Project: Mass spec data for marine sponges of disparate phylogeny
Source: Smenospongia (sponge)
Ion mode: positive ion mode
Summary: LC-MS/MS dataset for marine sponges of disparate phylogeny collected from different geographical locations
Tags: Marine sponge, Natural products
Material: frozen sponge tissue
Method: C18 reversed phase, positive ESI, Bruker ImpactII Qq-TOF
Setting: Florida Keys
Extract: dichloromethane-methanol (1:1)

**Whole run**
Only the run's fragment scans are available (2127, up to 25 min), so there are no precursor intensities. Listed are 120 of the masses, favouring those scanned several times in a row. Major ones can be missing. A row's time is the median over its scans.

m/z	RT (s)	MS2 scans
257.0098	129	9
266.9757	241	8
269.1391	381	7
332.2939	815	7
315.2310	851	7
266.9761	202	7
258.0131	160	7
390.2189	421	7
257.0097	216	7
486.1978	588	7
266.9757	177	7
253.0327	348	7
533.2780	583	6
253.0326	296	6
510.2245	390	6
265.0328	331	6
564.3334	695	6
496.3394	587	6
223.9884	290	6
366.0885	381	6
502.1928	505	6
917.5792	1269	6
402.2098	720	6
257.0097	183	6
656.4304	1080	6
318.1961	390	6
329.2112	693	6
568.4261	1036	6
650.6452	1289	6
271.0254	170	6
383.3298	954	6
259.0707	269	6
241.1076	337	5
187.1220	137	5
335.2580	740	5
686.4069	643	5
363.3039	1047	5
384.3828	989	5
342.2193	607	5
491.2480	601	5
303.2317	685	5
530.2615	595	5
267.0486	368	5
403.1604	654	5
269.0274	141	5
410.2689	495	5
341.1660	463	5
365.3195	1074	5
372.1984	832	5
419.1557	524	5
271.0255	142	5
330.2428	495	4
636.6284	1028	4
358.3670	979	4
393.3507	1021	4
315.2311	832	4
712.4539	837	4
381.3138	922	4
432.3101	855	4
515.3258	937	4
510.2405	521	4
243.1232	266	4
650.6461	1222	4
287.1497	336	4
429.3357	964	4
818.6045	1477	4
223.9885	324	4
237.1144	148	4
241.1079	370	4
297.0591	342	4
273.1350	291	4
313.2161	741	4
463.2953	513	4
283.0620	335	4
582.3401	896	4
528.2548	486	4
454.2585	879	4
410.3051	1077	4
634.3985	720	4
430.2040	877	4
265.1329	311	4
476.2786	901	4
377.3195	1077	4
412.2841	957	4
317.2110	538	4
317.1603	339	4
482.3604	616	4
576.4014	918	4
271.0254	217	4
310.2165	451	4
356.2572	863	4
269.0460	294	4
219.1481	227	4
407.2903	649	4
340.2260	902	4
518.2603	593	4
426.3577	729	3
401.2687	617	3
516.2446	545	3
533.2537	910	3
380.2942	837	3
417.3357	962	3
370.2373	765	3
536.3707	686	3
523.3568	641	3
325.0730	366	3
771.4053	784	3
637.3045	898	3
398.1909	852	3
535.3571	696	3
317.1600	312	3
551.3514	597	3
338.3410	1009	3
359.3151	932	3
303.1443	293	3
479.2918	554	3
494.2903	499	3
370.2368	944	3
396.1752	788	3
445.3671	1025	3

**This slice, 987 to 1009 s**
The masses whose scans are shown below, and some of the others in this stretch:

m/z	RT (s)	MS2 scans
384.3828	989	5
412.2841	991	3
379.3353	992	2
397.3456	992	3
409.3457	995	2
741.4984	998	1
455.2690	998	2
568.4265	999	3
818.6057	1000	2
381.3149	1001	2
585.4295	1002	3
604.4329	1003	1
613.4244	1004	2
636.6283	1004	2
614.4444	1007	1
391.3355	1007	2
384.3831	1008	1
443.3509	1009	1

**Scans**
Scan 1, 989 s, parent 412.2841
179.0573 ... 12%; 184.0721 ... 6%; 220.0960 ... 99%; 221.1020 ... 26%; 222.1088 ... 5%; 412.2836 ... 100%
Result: Best ion formula, uncertain: C26H38NO3+.
Ranked candidates for C26H37NO3 [M+H]+: CCCN1Cc2c(cc(O)c3c2OC2(C3)C(C)CCC3C(C)(C)CCCC32C)C1=O (in silico) 11%; not listed 89%
Peaks: 179.0573 = C9H9NO3+•; 220.0960 = C12H14NO3+; 412.2836 = C26H38NO3+ (precursor)

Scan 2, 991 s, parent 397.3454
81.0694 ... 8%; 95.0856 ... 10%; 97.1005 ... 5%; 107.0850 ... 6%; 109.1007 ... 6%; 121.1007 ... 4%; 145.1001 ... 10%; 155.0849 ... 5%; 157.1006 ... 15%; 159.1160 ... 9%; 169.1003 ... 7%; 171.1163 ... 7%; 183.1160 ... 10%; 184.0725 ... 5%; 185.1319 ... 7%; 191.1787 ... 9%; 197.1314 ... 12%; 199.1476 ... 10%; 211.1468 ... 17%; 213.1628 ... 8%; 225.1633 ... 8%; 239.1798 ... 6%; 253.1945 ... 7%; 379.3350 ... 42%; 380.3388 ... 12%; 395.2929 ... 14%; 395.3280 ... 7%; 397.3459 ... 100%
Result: Composition C28H45O+; not identified further. Likely class: Steroids and steroid derivatives.
Peaks: 81.0694 = C6H9+; 95.0856 = C7H11+; 97.1005 = C7H13+; 107.0850 = C8H11+; 109.1007 = C8H13+; 121.1007 = C9H13+; 145.1001 = C11H13+; 155.0849 = C12H11+; 157.1006 = C12H13+; 159.1160 = C12H15+; 169.1003 = C13H13+; 171.1163 = C13H15+; 183.1160 = C14H15+; 185.1319 = C14H17+; 197.1314 = C15H17+; 199.1476 = C15H19+; 211.1468 = C16H19+; 213.1628 = C16H21+; 225.1633 = C17H21+; 239.1798 = C18H23+; 253.1945 = C19H25+; 379.3350 = C28H43+; 397.3459 = C28H45O+ (precursor)

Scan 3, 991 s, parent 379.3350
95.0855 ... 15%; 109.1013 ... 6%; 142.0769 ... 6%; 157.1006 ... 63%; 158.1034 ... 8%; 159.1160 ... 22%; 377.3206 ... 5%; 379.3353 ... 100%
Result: Best ion formula, uncertain: C28H43+.
Ranked candidates: Cc1c2c(cc3c1CCC1(C)C3CCC1C(C)CCC(C)C(C)C)CC(O)CC2 as [M+H-H2O]+ 7%; Cc1c2c(cc3c1CCC1(C)C3CCC1C(C)CCC(C)C(C)C)CCC=C2 as [M+H]+ 6%; not listed 87%
Peaks: 95.0855 = C7H11+; 109.1013 = C8H13+; 157.1006 = C12H13+; 159.1160 = C12H15+; 379.3353 = C28H43+ (precursor)

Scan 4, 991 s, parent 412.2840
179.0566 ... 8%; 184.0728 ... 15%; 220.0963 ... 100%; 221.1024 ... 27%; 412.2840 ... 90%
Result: Best ion formula, uncertain: C26H38NO3+.
Ranked candidates for C26H37NO3 [M+H]+: CCCN1Cc2c(cc(O)c3c2OC2(C3)C(C)CCC3C(C)(C)CCCC32C)C1=O (in silico) 11%; not listed 89%
Peaks: 220.0963 = C12H14NO3+; 412.2840 = C26H38NO3+ (precursor)

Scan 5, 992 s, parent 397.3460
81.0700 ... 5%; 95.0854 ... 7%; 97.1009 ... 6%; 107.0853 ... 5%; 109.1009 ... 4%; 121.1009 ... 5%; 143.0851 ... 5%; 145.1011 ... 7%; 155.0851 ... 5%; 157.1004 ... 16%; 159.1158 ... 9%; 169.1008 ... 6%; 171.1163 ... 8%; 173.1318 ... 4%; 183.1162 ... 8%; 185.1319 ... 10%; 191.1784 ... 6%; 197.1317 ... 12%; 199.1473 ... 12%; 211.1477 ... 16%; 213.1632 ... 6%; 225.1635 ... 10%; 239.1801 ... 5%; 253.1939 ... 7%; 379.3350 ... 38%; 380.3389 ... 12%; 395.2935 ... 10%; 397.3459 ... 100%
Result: Composition C28H45O+; not identified further. Likely class: Steroids and steroid derivatives.
Peaks: 81.0700 = C6H9+; 95.0854 = C7H11+; 97.1009 = C7H13+; 107.0853 = C8H11+; 109.1009 = C8H13+; 121.1009 = C9H13+; 143.0851 = C11H11+; 145.1011 = C11H13+; 155.0851 = C12H11+; 157.1004 = C12H13+; 159.1158 = C12H15+; 169.1008 = C13H13+; 171.1163 = C13H15+; 173.1318 = C13H17+; 183.1162 = C14H15+; 185.1319 = C14H17+; 197.1317 = C15H17+; 199.1473 = C15H19+; 211.1477 = C16H19+; 213.1632 = C16H21+; 225.1635 = C17H21+; 239.1801 = C18H23+; 253.1939 = C19H25+; 379.3350 = C28H43+; 397.3459 = C28H45O+ (precursor)

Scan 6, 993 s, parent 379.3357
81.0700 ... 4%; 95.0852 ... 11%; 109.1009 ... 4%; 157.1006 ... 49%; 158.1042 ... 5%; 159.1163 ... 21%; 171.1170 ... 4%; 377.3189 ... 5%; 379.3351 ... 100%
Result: Best ion formula, uncertain: C28H43+.
Ranked candidates: Cc1c2c(cc3c1CCC1(C)C3CCC1C(C)CCC(C)C(C)C)CC(O)CC2 as [M+H-H2O]+ 7%; Cc1c2c(cc3c1CCC1(C)C3CCC1C(C)CCC(C)C(C)C)CCC=C2 as [M+H]+ 6%; not listed 87%
Peaks: 81.0700 = C6H9+; 95.0852 = C7H11+; 109.1009 = C8H13+; 157.1006 = C12H13+; 159.1163 = C12H15+; 171.1170 = C13H15+; 379.3351 = C28H43+ (precursor)

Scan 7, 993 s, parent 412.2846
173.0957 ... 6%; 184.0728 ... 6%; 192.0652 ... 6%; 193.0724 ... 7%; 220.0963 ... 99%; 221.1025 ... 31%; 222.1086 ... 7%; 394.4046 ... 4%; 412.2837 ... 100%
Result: Best ion formula, uncertain: C26H38NO3+.
Ranked candidates for C26H37NO3 [M+H]+: CCCN1Cc2c(cc(O)c3c2OC2(C3)C(C)CCC3C(C)(C)CCCC32C)C1=O (in silico) 11%; not listed 89%
Peaks: 173.0957 = C12H13O+; 192.0652 = C10H10NO3+; 220.0963 = C12H14NO3+; 412.2837 = C26H38NO3+ (precursor)

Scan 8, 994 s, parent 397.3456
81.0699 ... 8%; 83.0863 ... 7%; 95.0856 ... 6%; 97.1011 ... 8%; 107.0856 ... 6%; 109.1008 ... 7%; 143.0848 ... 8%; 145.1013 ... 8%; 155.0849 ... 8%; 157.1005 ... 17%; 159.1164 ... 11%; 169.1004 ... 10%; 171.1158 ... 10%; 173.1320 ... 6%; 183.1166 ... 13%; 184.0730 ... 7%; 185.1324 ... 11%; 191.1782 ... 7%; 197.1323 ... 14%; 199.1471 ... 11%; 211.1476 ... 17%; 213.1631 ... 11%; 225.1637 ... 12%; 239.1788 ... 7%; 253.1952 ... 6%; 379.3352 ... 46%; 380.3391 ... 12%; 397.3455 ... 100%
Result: Composition C28H45O+; not identified further. Likely class: Steroids and steroid derivatives.
Peaks: 81.0699 = C6H9+; 83.0863 = C6H11+; 95.0856 = C7H11+; 97.1011 = C7H13+; 107.0856 = C8H11+; 109.1008 = C8H13+; 143.0848 = C11H11+; 145.1013 = C11H13+; 155.0849 = C12H11+; 157.1005 = C12H13+; 159.1164 = C12H15+; 169.1004 = C13H13+; 171.1158 = C13H15+; 173.1320 = C13H17+; 183.1166 = C14H15+; 185.1324 = C14H17+; 197.1323 = C15H17+; 199.1471 = C15H19+; 211.1476 = C16H19+; 213.1631 = C16H21+; 225.1637 = C17H21+; 239.1788 = C18H23+; 253.1952 = C19H25+; 379.3352 = C28H43+; 397.3455 = C28H45O+ (precursor)

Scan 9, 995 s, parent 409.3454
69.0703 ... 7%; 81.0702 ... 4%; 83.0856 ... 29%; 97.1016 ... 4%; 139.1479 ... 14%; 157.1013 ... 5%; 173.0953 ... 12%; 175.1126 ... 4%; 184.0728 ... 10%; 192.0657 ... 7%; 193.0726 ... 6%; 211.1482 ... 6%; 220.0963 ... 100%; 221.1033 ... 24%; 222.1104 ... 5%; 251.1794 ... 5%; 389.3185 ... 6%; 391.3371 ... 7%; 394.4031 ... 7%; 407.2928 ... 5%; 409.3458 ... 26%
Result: Composition C29H45O+; not identified further. A better scan would help confirm this. Some main peaks are unassigned, so the spectrum may be mixed.

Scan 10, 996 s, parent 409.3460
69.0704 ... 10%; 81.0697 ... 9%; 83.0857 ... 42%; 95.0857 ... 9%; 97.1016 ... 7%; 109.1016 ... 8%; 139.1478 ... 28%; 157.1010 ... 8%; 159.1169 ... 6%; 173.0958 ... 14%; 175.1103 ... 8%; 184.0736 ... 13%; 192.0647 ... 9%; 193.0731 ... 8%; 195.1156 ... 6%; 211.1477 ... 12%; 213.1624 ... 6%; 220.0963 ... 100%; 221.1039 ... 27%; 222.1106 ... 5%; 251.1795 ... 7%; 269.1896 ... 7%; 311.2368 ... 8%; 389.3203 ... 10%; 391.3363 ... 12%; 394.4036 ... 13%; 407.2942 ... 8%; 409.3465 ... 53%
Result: Composition C29H45O+; not identified further. A better scan would help confirm this.

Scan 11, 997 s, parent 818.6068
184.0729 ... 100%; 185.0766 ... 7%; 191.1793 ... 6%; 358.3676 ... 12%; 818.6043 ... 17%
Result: Level 3: PC O-40:7 | C48H84NO7P | [M+H]+.
Peaks: 184.0729 = C5H15NO4P+; 358.3676 = C22H48NO2+; 818.6043 = C48H85NO7P+ (precursor)

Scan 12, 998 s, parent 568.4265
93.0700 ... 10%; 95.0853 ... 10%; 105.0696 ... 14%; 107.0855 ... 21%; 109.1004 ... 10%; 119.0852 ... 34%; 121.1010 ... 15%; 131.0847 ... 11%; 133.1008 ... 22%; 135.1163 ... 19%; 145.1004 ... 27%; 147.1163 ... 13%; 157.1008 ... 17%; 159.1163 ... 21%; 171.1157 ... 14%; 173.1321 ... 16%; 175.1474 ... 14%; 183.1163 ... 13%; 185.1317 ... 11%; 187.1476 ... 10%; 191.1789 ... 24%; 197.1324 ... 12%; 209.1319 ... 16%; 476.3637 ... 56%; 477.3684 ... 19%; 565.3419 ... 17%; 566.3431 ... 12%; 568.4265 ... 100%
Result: Fragments with one fitting formula: 173.1321 C13H17+, 159.1163 C12H15+, 157.1008 C12H13+, 147.1163 C11H15+, 135.1163 C10H15+, 133.1008 C10H13+, 121.1010 C9H13+, 119.0852 C9H11+, 107.0855 C8H11+, 105.0696 C8H9+, 95.0853 C7H11+, 93.0700 C7H9+.

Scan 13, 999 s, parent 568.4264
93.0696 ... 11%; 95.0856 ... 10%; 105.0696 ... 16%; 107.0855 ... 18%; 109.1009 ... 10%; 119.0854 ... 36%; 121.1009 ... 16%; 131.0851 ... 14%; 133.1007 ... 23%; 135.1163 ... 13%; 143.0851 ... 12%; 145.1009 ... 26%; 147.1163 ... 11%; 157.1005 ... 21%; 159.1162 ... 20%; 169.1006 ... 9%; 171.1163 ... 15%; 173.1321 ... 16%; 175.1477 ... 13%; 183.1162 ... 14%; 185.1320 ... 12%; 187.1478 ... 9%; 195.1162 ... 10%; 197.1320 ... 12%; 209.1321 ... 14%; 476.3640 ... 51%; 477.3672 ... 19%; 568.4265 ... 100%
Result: Formula candidates: C36H59NO2P+ 0.09. Fragments with one fitting formula: 173.1321 C13H17+, 171.1163 C13H15+, 169.1006 C13H13+, 159.1162 C12H15+, 147.1163 C11H15+, 145.1009 C11H13+, 143.0851 C11H11+, 135.1163 C10H15+, 133.1007 C10H13+, 131.0851 C10H11+, 121.1009 C9H13+, 119.0854 C9H11+, 109.1009 C8H13+, 107.0855 C8H11+, 105.0696 C8H9+, 95.0856 C7H11+, 93.0696 C7H9+.

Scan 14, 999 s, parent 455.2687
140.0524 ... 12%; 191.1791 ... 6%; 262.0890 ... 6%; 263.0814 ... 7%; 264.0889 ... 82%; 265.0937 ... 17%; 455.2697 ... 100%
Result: Formula candidates: C22H39N4O4S+ 0.09.

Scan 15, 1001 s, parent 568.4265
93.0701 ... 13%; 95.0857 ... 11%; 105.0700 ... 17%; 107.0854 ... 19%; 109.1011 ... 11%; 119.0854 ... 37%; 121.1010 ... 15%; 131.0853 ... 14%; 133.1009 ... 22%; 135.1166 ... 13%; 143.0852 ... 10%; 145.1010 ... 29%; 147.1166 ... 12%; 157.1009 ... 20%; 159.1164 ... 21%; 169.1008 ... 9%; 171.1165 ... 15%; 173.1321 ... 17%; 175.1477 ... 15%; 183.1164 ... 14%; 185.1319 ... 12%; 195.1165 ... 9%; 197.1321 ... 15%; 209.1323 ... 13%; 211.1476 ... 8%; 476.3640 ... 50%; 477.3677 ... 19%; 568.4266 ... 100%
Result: Formula candidates: C36H59NO2P+ 0.09. Fragments with one fitting formula: 173.1321 C13H17+, 171.1165 C13H15+, 169.1008 C13H13+, 159.1164 C12H15+, 157.1009 C12H13+, 147.1166 C11H15+, 145.1010 C11H13+, 143.0852 C11H11+, 135.1166 C10H15+, 133.1009 C10H13+, 131.0853 C10H11+, 121.1010 C9H13+, 119.0854 C9H11+, 109.1011 C8H13+, 107.0854 C8H11+, 105.0700 C8H9+, 95.0857 C7H11+, 93.0701 C7H9+.

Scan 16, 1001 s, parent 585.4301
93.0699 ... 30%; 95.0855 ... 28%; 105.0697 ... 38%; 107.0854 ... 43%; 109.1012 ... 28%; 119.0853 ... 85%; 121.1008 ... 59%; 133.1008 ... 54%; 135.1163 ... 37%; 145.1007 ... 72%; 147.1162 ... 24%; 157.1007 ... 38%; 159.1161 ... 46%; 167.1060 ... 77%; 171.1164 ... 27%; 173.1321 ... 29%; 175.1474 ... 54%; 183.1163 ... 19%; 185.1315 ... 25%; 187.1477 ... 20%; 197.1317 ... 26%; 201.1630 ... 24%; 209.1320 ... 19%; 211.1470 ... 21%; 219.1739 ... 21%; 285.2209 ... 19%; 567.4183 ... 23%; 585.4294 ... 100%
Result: Tentative: Antheraxanthin (C40H56O3, [M+H]+), CC(C=CC=C(C)C=CC1=C(C)CC(O)CC1(C)C)=CC=CC=C(C)C=CC=C(C)C=CC12OC1(C)CC(O)CC2(C)C, or a close isomer. Compound class: Lipids and lipid-like molecules / Prenol lipids.
Peaks: 93.0699 = C7H9+; 95.0855 = C7H11+; 105.0697 = C8H9+; 107.0854 = C8H11+; 109.1012 = C8H13+; 119.0853 = C9H11+; 121.1008 = C9H13+; 133.1008 = C10H13+; 135.1163 = C10H15+; 145.1007 = C11H13+; 147.1162 = C11H15+; 157.1007 = C12H13+; 159.1161 = C12H15+; 171.1164 = C13H15+; 173.1321 = C13H17+; 175.1474 = C13H19+; 183.1163 = C14H15+; 185.1315 = C14H17+; 187.1477 = C14H19+; 197.1317 = C15H17+; 201.1630 = C15H21+; 209.1320 = C16H17+; 211.1470 = C16H19+; 585.4294 = C40H57O3+ (precursor)

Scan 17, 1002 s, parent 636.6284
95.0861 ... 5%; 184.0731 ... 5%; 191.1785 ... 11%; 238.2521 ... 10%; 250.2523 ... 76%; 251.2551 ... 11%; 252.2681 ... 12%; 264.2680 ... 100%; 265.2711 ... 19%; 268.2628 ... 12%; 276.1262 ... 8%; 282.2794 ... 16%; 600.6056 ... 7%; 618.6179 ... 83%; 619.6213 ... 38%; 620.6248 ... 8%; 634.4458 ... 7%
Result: Level 3: Cer 41:1;O2 | C41H81NO3 | [M+H]+.
Peaks: 95.0861 = C7H11+; 238.2521 = C16H32N+; 250.2523 = C17H32N+; 252.2681 = C17H34N+; 264.2680 = C18H34N+; 268.2628 = C17H34NO+; 282.2794 = C18H36NO+; 600.6056 = C41H78NO+; 618.6179 = C41H80NO2+

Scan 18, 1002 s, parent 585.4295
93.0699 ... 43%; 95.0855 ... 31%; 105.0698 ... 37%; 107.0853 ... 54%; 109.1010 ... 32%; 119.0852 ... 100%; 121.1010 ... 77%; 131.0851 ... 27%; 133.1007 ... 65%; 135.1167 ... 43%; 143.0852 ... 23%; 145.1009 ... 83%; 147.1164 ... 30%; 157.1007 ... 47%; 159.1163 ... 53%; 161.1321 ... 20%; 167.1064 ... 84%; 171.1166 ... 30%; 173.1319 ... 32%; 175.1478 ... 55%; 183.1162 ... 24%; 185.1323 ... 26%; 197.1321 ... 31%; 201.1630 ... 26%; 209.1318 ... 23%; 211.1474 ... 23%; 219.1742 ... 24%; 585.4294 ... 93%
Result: Formula C40H56O3, ion [M+H]+. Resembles Antheraxanthin (CC(C=CC=C(C)C=CC1=C(C)CC(O)CC1(C)C)=CC=CC=C(C)C=CC=C(C)C=CC12OC1(C)CC(O)CC2(C)C) but not peak for peak; possibly an isomer. (Lipids and lipid-like molecules > Prenol lipids).
Peaks: 93.0699 = C7H9+; 95.0855 = C7H11+; 105.0698 = C8H9+; 107.0853 = C8H11+; 109.1010 = C8H13+; 119.0852 = C9H11+; 121.1010 = C9H13+; 131.0851 = C10H11+; 133.1007 = C10H13+; 135.1167 = C10H15+; 143.0852 = C11H11+; 145.1009 = C11H13+; 147.1164 = C11H15+; 157.1007 = C12H13+; 159.1163 = C12H15+; 161.1321 = C12H17+; 171.1166 = C13H15+; 173.1319 = C13H17+; 175.1478 = C13H19+; 183.1162 = C14H15+; 185.1323 = C14H17+; 197.1321 = C15H17+; 201.1630 = C15H21+; 209.1318 = C16H17+; 211.1474 = C16H19+; 585.4294 = C40H57O3+ (precursor)

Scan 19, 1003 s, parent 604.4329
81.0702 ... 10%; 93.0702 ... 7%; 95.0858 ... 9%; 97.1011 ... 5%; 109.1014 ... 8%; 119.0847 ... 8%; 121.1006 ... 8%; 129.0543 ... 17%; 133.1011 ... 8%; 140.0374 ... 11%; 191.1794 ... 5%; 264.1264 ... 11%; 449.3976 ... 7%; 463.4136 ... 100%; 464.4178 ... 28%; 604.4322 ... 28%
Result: Best ion formula, uncertain: C32H63NO7P+. Likely class: Glycerophospholipids.
Peaks: 81.0702 = C6H9+; 93.0702 = C7H9+; 95.0858 = C7H11+; 97.1011 = C7H13+; 109.1014 = C8H13+; 119.0847 = C9H11+; 121.1006 = C9H13+; 129.0543 = C6H9O3+; 133.1011 = C10H13+; 449.3976 = C29H53O3+; 463.4136 = C30H55O3+; 604.4322 = C32H63NO7P+ (precursor)

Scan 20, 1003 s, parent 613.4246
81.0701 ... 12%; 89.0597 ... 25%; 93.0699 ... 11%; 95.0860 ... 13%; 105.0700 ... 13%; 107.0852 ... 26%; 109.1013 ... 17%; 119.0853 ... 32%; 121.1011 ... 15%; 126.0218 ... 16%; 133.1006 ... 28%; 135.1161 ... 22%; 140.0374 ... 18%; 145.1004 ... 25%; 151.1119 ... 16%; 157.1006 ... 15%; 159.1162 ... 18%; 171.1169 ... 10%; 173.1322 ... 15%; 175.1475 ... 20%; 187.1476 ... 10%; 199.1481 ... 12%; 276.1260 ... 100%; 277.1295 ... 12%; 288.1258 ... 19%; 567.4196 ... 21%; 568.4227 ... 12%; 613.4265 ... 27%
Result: Formula candidates: C34H62O7P+ 0.14; C36H57N2O6+ 0.11. Neutral losses: CH2O2 to 567.4196. Fragments with one fitting formula: 173.1322 C13H17+, 171.1169 C13H15+, 159.1162 C12H15+, 157.1006 C12H13+, 133.1006 C10H13+, 121.1011 C9H13+, 119.0853 C9H11+, 109.1013 C8H13+, 107.0852 C8H11+, 105.0700 C8H9+, 95.0860 C7H11+, 93.0699 C7H9+, 89.0597 C4H9O2+, 81.0701 C6H9+. Often a marker: 89.0597 (polyethylene glycol unit); isomers are possible.

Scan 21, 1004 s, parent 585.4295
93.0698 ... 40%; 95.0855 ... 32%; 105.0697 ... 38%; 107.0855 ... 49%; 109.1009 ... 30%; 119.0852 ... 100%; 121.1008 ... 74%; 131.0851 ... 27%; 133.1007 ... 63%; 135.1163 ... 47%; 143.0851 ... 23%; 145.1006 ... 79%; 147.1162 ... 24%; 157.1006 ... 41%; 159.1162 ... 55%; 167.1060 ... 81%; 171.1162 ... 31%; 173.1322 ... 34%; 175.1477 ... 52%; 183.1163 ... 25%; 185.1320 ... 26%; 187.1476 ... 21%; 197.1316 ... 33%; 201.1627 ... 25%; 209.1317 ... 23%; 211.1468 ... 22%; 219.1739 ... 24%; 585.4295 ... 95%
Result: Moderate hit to Antheraxanthin, CC1(C)CC(O)CC(C)=C1C=CC(C)=CC=CC(C)=CC=CC=C(C)C=CC=C(C)C=CC12OC1(C)CC(O)CC2(C)C; C40H56O3 as [M+H]+. The formula is firmer than the structure. (Lipids and lipid-like molecules / Prenol lipids).
Peaks: 93.0698 = C7H9+; 95.0855 = C7H11+; 105.0697 = C8H9+; 107.0855 = C8H11+; 109.1009 = C8H13+; 119.0852 = C9H11+; 121.1008 = C9H13+; 131.0851 = C10H11+; 133.1007 = C10H13+; 135.1163 = C10H15+; 143.0851 = C11H11+; 145.1006 = C11H13+; 147.1162 = C11H15+; 157.1006 = C12H13+; 159.1162 = C12H15+; 171.1162 = C13H15+; 173.1322 = C13H17+; 175.1477 = C13H19+; 183.1163 = C14H15+; 185.1320 = C14H17+; 187.1476 = C14H19+; 197.1316 = C15H17+; 201.1627 = C15H21+; 209.1317 = C16H17+; 211.1468 = C16H19+; 585.4295 = C40H57O3+ (precursor)

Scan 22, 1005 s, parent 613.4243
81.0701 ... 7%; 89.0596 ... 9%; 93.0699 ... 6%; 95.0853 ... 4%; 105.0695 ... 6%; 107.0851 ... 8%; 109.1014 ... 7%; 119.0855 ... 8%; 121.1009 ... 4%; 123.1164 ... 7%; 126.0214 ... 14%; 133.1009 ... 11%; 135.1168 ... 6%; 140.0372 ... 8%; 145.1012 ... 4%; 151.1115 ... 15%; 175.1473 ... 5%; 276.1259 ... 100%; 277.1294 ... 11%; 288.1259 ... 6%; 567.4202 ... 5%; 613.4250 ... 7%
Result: Formula candidates: C36H57N2O6+ 0.12. Fragments with one fitting formula: 135.1168 C10H15+, 133.1009 C10H13+, 123.1164 C9H15+, 119.0855 C9H11+, 109.1014 C8H13+, 107.0851 C8H11+, 105.0695 C8H9+, 93.0699 C7H9+, 89.0596 C4H9O2+, 81.0701 C6H9+.

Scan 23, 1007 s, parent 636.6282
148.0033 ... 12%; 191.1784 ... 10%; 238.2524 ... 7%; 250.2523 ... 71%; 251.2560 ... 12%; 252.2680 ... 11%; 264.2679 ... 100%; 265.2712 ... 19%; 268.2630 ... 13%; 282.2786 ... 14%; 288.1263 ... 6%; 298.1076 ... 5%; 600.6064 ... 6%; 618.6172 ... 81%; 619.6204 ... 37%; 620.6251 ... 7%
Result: Cer 41:1;O2, C41H81NO3, [M+H]+; ceramide by its class-specific fragments.
Peaks: 238.2524 = C16H32N+; 250.2523 = C17H32N+; 252.2680 = C17H34N+; 264.2679 = C18H34N+; 268.2630 = C17H34NO+; 282.2786 = C18H36NO+; 600.6064 = C41H78NO+; 618.6172 = C41H80NO2+

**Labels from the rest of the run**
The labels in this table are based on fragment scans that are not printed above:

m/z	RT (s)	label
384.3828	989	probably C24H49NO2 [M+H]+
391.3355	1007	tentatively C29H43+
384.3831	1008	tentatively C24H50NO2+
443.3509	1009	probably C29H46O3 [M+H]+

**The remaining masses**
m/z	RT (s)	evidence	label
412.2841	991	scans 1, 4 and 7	tentatively C26H38NO3+
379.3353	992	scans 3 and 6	tentatively C28H43+
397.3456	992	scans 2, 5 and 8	C28H45O+
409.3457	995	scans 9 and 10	probably C29H45O+ (the spectrum may be mixed)
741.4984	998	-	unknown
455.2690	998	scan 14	unknown
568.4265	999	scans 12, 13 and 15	unknown
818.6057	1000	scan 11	PC O-40:7, C48H84NO7P [M+H]+
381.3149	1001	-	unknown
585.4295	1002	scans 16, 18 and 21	tentatively Antheraxanthin or an isomer, C40H56O3 [M+H]+
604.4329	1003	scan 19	tentatively C32H63NO7P+
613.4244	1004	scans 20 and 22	unknown
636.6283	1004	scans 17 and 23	Cer 41:1;O2, C41H81NO3 [M+H]+
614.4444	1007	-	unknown